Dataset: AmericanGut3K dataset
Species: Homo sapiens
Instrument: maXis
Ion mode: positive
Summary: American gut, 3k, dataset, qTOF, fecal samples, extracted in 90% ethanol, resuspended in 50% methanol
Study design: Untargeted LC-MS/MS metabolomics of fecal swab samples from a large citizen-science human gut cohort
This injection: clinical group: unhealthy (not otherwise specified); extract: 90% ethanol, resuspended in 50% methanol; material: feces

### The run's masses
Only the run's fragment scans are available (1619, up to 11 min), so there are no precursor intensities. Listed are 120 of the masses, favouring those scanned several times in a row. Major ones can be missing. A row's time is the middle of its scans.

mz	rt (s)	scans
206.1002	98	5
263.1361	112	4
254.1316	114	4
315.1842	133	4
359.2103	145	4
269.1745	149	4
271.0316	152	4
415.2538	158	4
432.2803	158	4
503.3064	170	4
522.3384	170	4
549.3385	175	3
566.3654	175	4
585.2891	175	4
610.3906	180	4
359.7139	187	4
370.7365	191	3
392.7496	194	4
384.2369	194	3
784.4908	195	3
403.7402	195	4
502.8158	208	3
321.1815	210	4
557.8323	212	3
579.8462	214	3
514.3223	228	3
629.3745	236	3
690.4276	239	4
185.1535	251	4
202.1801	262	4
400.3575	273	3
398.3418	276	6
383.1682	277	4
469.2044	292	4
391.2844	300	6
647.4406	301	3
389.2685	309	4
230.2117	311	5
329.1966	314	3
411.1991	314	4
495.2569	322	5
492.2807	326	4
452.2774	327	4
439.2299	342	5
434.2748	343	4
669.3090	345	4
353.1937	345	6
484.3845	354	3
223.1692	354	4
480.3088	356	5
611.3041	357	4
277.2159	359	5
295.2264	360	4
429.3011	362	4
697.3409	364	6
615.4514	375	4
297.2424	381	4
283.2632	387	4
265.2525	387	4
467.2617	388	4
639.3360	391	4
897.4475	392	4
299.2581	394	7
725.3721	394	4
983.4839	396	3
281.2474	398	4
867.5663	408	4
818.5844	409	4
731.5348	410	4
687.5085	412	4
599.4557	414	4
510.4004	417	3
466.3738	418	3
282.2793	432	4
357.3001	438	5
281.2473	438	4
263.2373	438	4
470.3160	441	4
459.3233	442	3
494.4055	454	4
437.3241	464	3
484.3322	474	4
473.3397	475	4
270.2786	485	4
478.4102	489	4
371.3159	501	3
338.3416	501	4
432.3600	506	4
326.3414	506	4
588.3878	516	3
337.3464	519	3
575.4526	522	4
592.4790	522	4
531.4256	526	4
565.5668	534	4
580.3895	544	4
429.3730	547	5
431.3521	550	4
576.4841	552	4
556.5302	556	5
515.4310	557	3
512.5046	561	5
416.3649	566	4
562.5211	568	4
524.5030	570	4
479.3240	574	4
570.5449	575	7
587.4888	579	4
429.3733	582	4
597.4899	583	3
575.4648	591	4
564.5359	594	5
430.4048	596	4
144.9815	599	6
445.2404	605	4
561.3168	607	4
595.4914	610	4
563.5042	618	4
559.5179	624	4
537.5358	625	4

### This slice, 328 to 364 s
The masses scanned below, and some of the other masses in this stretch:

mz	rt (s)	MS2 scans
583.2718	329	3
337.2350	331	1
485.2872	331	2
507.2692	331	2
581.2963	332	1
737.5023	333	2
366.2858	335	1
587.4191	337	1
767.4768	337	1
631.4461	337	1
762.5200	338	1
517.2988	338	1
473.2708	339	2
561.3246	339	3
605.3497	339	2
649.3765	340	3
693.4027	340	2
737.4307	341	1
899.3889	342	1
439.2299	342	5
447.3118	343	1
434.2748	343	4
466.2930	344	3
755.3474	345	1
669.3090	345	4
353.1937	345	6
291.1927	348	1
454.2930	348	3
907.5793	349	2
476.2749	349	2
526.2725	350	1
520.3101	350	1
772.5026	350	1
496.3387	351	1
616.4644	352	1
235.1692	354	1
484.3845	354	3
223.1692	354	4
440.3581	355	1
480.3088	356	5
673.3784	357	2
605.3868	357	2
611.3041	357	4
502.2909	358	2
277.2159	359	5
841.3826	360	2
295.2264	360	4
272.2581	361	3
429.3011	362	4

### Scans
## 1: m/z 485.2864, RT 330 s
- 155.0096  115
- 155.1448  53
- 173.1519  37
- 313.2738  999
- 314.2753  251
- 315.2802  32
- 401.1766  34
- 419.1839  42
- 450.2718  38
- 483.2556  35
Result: Probably LPG 16:0, C22H45O9P, as [M+H]+.
Assigned peaks:
- m/z 313.2738 C19H37O3+ loss of C3H9O6P
- m/z 155.0096 C3H8O5P+

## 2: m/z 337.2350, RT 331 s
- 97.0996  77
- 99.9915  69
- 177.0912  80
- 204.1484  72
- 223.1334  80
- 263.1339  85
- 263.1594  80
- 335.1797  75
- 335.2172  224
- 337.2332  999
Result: Ion formula probably C18H34NaO4+. This scan alone may not settle the call.

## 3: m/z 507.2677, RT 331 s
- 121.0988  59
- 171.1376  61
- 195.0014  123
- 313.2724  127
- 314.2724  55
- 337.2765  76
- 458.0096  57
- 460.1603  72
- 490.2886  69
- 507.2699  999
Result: Elutes with scan 1, and together they fit one molecule, C22H45O9P, as [M+H]+ there and [M+Na]+ here. The ion is then C22H45NaO9P+.

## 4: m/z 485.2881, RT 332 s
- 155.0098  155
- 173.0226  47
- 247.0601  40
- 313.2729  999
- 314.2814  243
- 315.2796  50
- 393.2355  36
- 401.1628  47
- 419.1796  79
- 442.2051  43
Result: Level 3: C22H45O9P | [M+H]+ | LPG 16:0 or isomer. Compound class: lysophosphatidylglycerol.
Assigned peaks:
- m/z 313.2729 C19H37O3+ loss of C3H9O6P
- m/z 155.0098 C3H8O5P+

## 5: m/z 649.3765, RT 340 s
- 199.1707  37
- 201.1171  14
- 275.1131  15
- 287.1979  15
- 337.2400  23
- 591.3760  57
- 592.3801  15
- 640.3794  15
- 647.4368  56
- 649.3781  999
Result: Ion formula probably C30H58NaO13+. This scan alone may not settle the call.

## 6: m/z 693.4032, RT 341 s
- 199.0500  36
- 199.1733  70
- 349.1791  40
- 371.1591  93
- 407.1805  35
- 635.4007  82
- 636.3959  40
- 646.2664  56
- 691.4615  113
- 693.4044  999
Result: Ion formula probably C32H62NaO14+. This ion alone may not settle the call.

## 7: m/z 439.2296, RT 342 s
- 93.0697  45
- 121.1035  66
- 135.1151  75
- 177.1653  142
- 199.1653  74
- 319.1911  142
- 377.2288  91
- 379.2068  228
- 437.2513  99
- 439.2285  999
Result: The ion is C21H36NaO8+. This scan alone may not settle the call.

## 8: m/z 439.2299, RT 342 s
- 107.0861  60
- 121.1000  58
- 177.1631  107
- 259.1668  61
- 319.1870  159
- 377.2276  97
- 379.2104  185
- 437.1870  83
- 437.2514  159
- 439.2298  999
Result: Ion C21H36NaO8+, likely [M+Na]+ of C21H36O8; structure open. Likely class: Carboxylic acids and derivatives.
Assigned peaks:
- m/z 439.2298 C21H36NaO8+ (precursor)
- m/z 379.2104 C21H31O6+
- m/z 319.1870 C17H28NaO4+ loss of C4H8O4
- m/z 259.1668 C15H24NaO2+ loss of C6H12O6
- m/z 177.1631 C13H21+
- m/z 107.0861 C8H11+

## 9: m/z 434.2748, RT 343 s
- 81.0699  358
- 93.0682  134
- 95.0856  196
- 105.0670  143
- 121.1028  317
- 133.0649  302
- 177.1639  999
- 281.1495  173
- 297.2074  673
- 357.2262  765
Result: Comes out with scan 8, and together they fit one molecule, C21H36O8, as [M+Na]+ there and [M+NH4]+ here. That would make the ion C21H40NO8+.
Assigned peaks:
- m/z 357.2262 C19H33O6+ loss of C2H7NO2
- m/z 297.2074 C20H27NO+•
- m/z 177.1639 C13H21+
- m/z 133.0649 C9H9O+
- m/z 95.0856 C7H11+
- m/z 81.0699 C6H9+

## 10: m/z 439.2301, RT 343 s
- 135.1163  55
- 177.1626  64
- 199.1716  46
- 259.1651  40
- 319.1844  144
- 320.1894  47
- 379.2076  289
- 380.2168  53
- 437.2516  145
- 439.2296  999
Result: The ion is C21H36NaO8+. This scan alone may not settle the call.
Assigned peaks:
- m/z 439.2296 C21H36NaO8+ (precursor)
- m/z 379.2076 C19H32NaO6+ loss of C2H4O2
- m/z 177.1626 C13H21+
- m/z 135.1163 C10H15+

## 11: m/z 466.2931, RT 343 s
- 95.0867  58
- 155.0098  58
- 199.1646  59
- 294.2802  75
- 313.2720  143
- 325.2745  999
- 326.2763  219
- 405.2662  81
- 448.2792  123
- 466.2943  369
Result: LPE 17:1, C22H44NO7P, [M+H]+; lysophosphatidylethanolamine by its class-specific fragments.
Assigned peaks:
- m/z 466.2943 C22H45NO7P+ (precursor)
- m/z 155.0098 C3H8O5P+

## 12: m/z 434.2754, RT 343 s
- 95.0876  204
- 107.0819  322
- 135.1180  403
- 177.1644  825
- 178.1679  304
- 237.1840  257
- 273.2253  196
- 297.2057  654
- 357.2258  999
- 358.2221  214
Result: Elutes with scan 8, and together they fit one molecule, C21H36O8, as [M+Na]+ there and [M+NH4]+ here. That would make the ion C21H40NO8+.
Assigned peaks:
- m/z 358.2221 C18H32NO6+ loss of C3H8O2
- m/z 357.2258 C19H33O6+ loss of C2H7NO2
- m/z 297.2057 C17H29O4+ loss of C4H11NO4
- m/z 237.1840 C15H25O2+ loss of C6H15NO6
- m/z 177.1644 C13H21+

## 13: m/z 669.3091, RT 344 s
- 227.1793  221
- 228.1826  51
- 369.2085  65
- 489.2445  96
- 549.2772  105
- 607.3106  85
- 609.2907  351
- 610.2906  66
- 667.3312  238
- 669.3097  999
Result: Ion formula probably C31H50NaO14+. This scan alone may not settle the call.
Assigned peaks:
- m/z 669.3097 C31H50NaO14+ (precursor)
- m/z 609.2907 C31H45O12+
- m/z 489.2445 C25H38NaO8+ loss of C6H12O6
- m/z 227.1793 C17H23+

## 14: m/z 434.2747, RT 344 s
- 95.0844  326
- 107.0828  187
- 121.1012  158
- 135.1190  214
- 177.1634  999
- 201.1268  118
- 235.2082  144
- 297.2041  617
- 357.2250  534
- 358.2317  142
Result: Comes out with scan 8, and the two masses fit one molecule, C21H36O8, as [M+Na]+ there and [M+NH4]+ here. That would make the ion C21H40NO8+.

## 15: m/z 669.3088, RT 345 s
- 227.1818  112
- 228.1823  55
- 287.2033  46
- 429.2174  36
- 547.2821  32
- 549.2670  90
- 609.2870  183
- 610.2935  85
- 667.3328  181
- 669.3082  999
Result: Ion formula probably C31H50NaO14+. This scan alone may not settle the call.

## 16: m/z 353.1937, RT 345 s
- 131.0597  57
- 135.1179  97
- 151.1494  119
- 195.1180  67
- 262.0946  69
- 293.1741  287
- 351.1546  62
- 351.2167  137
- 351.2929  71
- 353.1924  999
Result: The ion is C17H30NaO6+. This scan alone may not settle the call.

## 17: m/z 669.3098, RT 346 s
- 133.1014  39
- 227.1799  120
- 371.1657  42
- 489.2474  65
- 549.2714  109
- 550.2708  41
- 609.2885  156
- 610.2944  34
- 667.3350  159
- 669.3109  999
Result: Ion formula probably C31H50NaO14+.

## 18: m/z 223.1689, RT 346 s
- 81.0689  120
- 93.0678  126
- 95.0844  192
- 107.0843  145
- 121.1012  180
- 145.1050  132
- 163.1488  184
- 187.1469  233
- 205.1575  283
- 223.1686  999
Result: The ion is C14H23O2+.

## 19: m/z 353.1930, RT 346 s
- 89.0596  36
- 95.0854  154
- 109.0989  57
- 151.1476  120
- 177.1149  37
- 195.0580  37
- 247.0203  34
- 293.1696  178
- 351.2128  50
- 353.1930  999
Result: Ion formula probably C17H30NaO6+.

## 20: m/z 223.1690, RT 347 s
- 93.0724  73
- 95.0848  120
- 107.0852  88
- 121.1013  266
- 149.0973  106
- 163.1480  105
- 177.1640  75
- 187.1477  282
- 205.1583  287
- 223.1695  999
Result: The ion is C14H23O2+.
Assigned peaks:
- m/z 223.1695 C14H23O2+ (precursor)
- m/z 205.1583 C14H21O+ loss of H2O
- m/z 187.1477 C14H19+ loss of 2 H2O
- m/z 177.1640 C13H21+ loss of CH2O2
- m/z 163.1480 C12H19+ loss of C2H4O2
- m/z 121.1013 C9H13+ loss of C5H10O2
- m/z 107.0852 C8H11+ loss of C6H12O2
- m/z 95.0848 C7H11+ loss of C7H12O2
Structure candidates for C14H22O2 [M+H]+, most likely first:
- 13-ethyl-1-oxacyclotrideca-6,9-dien-2-one, CCC1CCC=CCC=CCCCC(=O)O1 0.07
- 5-[(4-propan-2-ylcyclohexen-1-yl)methyl]oxolan-2-one, CC(C)C1CC=C(CC2CCC(=O)O2)CC1 0.07
- 5-[2-(4-methylcyclohex-3-en-1-yl)propyl]oxolan-2-one, CC1=CCC(C(C)CC2CCC(=O)O2)CC1 0.07
- not listed 0.79

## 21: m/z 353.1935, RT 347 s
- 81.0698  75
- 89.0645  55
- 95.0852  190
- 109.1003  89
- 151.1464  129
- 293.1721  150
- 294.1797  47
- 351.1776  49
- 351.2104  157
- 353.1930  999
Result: Ion C17H30NaO6+, likely [M+Na]+ of C17H30O6; structure open.
Assigned peaks:
- m/z 353.1930 C17H30NaO6+ (precursor)
- m/z 293.1721 C15H26NaO4+ loss of C2H4O2
- m/z 109.1003 C8H13+
- m/z 95.0852 C7H11+
- m/z 81.0698 C6H9+
Structure candidates for C17H30O6 [M+Na]+, most likely first:
- (3,7-diacetyloxy-2,8-dimethylnonan-5-yl) acetate, CC(=O)OC(CC(OC(C)=O)C(C)C)CC(OC(C)=O)C(C)C 0.11
- 2,2-bis(acetyloxymethyl)nonyl acetate, CCCCCCCC(COC(C)=O)(COC(C)=O)COC(C)=O 0.11
- not listed 0.78

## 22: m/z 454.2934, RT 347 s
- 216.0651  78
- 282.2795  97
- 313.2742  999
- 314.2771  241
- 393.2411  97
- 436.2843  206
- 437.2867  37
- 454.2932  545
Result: LPE 16:0, C21H44NO7P, [M+H]+; lysophosphatidylethanolamine by its class-specific fragments.
Assigned peaks:
- m/z 454.2932 C21H45NO7P+ (precursor)
- m/z 313.2742 C19H37O3+ loss of C2H8NO4P
- m/z 282.2795 C18H36NO+ loss of C3H9O6P

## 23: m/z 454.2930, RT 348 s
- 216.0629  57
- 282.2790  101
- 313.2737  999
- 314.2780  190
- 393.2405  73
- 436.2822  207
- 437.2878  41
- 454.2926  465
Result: LPE 16:0, C21H44NO7P, [M+H]+; lysophosphatidylethanolamine by its class-specific fragments.
Assigned peaks:
- m/z 454.2926 C21H45NO7P+ (precursor)
- m/z 436.2822 C21H43NO6P+ loss of H2O
- m/z 393.2405 C19H38O6P+ loss of C2H7NO
- m/z 313.2737 C19H37O3+ loss of C2H8NO4P
- m/z 282.2790 C18H36NO+ loss of C3H9O6P
- m/z 216.0629 C5H15NO6P+

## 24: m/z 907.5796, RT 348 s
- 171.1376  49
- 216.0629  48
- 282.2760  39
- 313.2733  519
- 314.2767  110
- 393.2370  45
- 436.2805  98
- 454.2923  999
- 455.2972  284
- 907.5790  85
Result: Comes out with scan 22, and the two masses fit one molecule, C21H44NO7P, as [M+H]+ there and [2M+H]+ here. So this ion is probably C42H89N2O14P2+.
Assigned peaks:
- m/z 907.5790 C42H89N2O14P2+ (precursor)
- m/z 454.2923 C21H45NO7P+
- m/z 436.2805 C21H43NO6P+
- m/z 393.2370 C21H33N2O5+
- m/z 313.2733 C19H37O3+
- m/z 216.0629 C5H15NO6P+
- m/z 171.1376 C10H19O2+

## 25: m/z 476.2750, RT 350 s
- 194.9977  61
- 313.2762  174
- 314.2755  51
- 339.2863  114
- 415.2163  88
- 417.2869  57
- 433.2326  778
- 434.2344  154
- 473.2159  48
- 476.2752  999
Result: Comes out with scan 22, and together they fit one molecule, C21H44NO7P, as [M+H]+ there and [M+Na]+ here. Tentatively the lipid LPE 16:0 (C21H44NO7P, [M+Na]+).
Assigned peaks:
- m/z 476.2752 C21H44NNaO7P+ (precursor)
- m/z 433.2326 C19H39NaO7P+ loss of C2H5N
- m/z 339.2863 C19H40NaO3+ loss of C2H4NO4P

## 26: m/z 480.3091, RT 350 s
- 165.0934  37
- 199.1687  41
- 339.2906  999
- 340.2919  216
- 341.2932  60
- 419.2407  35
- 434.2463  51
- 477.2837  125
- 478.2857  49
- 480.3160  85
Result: Fragments are those of a lysophosphatidylethanolamine. Mass fits LPE 18:1, C23H46NO7P, as [M+H]+.
Assigned peaks:
- m/z 199.1687 C12H23O2+

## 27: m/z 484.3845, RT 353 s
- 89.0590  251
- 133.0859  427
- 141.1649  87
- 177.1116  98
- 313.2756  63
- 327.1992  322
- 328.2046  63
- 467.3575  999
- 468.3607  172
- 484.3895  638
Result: Losses from the precursor: NH3 to 467.3575. By mass alone: 133.0859 C6H13O3+, 89.0590 C4H9O2+. Formula: undetermined. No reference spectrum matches.

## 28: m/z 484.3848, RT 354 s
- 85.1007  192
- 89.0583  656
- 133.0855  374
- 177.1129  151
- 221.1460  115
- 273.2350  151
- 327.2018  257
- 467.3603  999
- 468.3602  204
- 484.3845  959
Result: Ion formula probably C24H54NO8+. This scan alone may not settle the call.

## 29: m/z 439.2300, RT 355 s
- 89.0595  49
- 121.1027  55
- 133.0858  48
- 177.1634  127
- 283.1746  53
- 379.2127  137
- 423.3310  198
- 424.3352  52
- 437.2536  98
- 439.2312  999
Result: Ion C21H36NaO8+, likely [M+Na]+ of C21H36O8; structure open.

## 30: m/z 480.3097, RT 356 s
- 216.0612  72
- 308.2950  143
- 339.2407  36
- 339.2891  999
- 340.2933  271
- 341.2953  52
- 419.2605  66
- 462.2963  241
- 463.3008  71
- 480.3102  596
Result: lysophosphatidylethanolamine; LPE 18:1; C23H46NO7P; [M+H]+. Double-bond position and branching are not determined.
Assigned peaks:
- m/z 480.3102 C23H47NO7P+ (precursor)
- m/z 462.2963 C23H45NO6P+ loss of H2O
- m/z 339.2891 C21H39O3+ loss of C2H8NO4P
- m/z 308.2950 C20H38NO+ loss of C3H9O6P

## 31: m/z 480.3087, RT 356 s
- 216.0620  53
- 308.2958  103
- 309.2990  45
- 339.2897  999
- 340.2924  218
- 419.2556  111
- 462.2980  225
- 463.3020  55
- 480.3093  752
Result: lysophosphatidylethanolamine; LPE 18:1; C23H46NO7P; [M+H]+.
Assigned peaks:
- m/z 480.3093 C23H47NO7P+ (precursor)
- m/z 462.2980 C23H45NO6P+ loss of H2O
- m/z 419.2556 C21H40O6P+ loss of C2H7NO
- m/z 339.2897 C21H39O3+ loss of C2H8NO4P
- m/z 216.0620 C5H15NO6P+

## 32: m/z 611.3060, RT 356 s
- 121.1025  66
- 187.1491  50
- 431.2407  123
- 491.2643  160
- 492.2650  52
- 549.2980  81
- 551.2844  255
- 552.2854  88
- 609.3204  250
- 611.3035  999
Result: Ion formula probably C29H48NaO12+. This scan alone may not settle the call.

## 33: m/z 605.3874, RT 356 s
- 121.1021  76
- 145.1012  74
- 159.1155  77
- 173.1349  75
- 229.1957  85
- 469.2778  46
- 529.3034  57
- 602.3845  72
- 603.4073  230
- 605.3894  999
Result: The ion is C29H58NaO11+. This ion alone may not settle the call.

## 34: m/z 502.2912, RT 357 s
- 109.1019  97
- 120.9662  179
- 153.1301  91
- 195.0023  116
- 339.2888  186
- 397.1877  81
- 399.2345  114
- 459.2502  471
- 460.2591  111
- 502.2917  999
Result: Appears at about the same time as scan 26, and together they fit one molecule, C23H46NO7P, as [M+H]+ there and [M+Na]+ here. That would make the ion C23H46NNaO7P+.

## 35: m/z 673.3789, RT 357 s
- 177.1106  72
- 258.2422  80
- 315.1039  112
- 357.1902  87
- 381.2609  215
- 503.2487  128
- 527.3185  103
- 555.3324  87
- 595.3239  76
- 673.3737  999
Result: Ion formula probably C32H58NaO13+. This scan alone may not settle the call.

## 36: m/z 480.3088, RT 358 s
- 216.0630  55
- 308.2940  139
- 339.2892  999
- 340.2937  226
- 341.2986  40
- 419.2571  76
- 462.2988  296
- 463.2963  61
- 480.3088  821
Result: Level 3: LPE 18:1 | C23H46NO7P | [M+H]+.
Assigned peaks:
- m/z 480.3088 C23H47NO7P+ (precursor)
- m/z 462.2988 C23H45NO6P+ loss of H2O
- m/z 339.2892 C21H39O3+ loss of C2H8NO4P
- m/z 308.2940 C20H38NO+ loss of C3H9O6P
- m/z 216.0630 C5H15NO6P+

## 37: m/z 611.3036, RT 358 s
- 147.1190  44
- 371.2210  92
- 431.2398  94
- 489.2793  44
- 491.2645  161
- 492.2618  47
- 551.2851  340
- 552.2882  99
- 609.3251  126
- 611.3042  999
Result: Ion formula probably C29H48NaO12+. This scan alone may not settle the call.
Assigned peaks:
- m/z 611.3042 C29H48NaO12+ (precursor)
- m/z 551.2851 C29H43O10+
- m/z 491.2645 C27H39O8+
- m/z 431.2398 C23H36NaO6+ loss of C6H12O6

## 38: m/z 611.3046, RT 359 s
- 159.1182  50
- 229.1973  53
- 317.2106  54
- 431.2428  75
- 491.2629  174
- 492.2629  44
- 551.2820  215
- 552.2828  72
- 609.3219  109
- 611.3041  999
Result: Ion formula probably C29H48NaO12+. This scan alone may not settle the call.
Assigned peaks:
- m/z 611.3041 C29H48NaO12+ (precursor)
- m/z 551.2820 C27H44NaO10+ loss of C2H4O2
- m/z 491.2629 C27H39O8+
- m/z 317.2106 C20H29O3+

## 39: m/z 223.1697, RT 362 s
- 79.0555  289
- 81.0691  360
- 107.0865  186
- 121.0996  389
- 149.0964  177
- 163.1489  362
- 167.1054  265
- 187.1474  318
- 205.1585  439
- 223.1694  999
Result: The ion is C14H23O2+.

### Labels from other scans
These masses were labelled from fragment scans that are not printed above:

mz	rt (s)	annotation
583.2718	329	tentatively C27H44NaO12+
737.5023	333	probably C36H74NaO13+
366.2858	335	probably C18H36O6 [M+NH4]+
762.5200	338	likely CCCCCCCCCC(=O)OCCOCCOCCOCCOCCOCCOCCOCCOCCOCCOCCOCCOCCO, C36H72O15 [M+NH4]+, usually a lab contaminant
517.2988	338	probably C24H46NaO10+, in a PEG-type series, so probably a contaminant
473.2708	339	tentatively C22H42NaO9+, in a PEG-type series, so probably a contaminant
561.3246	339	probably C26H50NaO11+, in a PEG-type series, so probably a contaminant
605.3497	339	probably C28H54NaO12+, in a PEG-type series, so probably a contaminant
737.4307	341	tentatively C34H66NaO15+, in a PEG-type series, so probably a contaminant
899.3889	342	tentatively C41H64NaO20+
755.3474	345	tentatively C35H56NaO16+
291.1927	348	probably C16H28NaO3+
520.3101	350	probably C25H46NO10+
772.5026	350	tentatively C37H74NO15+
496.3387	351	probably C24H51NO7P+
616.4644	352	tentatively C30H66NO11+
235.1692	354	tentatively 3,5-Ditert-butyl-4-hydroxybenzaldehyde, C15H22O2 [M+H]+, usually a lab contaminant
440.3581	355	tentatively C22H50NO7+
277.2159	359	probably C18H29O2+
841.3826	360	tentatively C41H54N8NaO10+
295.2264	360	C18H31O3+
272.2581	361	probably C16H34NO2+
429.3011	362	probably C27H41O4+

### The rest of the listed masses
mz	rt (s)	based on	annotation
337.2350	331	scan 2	tentatively C18H34NaO4+
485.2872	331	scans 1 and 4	likely LPG 16:0, C22H45O9P [M+H]+
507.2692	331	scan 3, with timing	probably [M+Na]+ of the molecule that gives 485.2872 (likely LPG 16:0)
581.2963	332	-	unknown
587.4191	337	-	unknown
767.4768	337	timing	probably [M+Na]+ of the molecule that gives 762.5200 (C36H72O15), usually a lab contaminant
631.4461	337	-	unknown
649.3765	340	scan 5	tentatively C30H58NaO13+, in a PEG-type series, so probably a contaminant
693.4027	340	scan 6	tentatively C32H62NaO14+, in a PEG-type series, so probably a contaminant
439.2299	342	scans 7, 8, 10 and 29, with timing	probably [M+Na]+ of the molecule that gives 434.2748 (C21H36O8)
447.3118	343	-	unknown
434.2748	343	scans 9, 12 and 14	probably C21H36O8 [M+NH4]+
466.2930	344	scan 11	LPE 17:1, C22H44NO7P [M+H]+
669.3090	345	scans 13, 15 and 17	tentatively C31H50NaO14+
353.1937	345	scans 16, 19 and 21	probably C17H30O6 [M+Na]+
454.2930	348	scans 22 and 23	LPE 16:0, C21H44NO7P [M+H]+
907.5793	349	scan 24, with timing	probably [2M+H]+ of the molecule that gives 454.2930 (LPE 16:0)
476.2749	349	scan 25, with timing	probably [M+Na]+ of the molecule that gives 454.2930 (LPE 16:0)
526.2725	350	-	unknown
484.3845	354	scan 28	tentatively C24H54NO8+
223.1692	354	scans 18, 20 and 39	probably C14H23O2+
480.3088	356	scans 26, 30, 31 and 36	LPE 18:1, C23H46NO7P [M+H]+
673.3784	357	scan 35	tentatively C32H58NaO13+
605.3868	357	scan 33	probably C29H58NaO11+
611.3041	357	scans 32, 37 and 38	tentatively C29H48NaO12+
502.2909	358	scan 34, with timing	probably [M+Na]+ of the molecule that gives 480.3088 (LPE 18:1)

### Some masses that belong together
- At 331 s, 2 masses probably come from one molecule, likely LPG 16:0 (C22H45O9P): 485.2872 [M+H]+ and 507.2692 [M+Na]+.
- At 338 s, 2 masses probably come from one molecule, likely CCCCCCCCCC(=O)OCCOCCOCCOCCOCCOCCOCCOCCOCCOCCOCCOCCOCCO (C36H72O15), usually a lab contaminant: 762.5200 [M+NH4]+ and 767.4768 [M+Na]+.
- At 343 s, 2 masses probably come from one molecule, C21H36O8: 434.2748 [M+NH4]+ and 439.2299 [M+Na]+.
- At 348 s, 3 masses probably come from one molecule, LPE 16:0 (C21H44NO7P): 454.2930 [M+H]+, 476.2749 [M+Na]+ and 907.5793 [2M+H]+.
- At 356 s, 2 masses probably come from one molecule, LPE 18:1 (C23H46NO7P): 480.3088 [M+H]+ and 502.2909 [M+Na]+.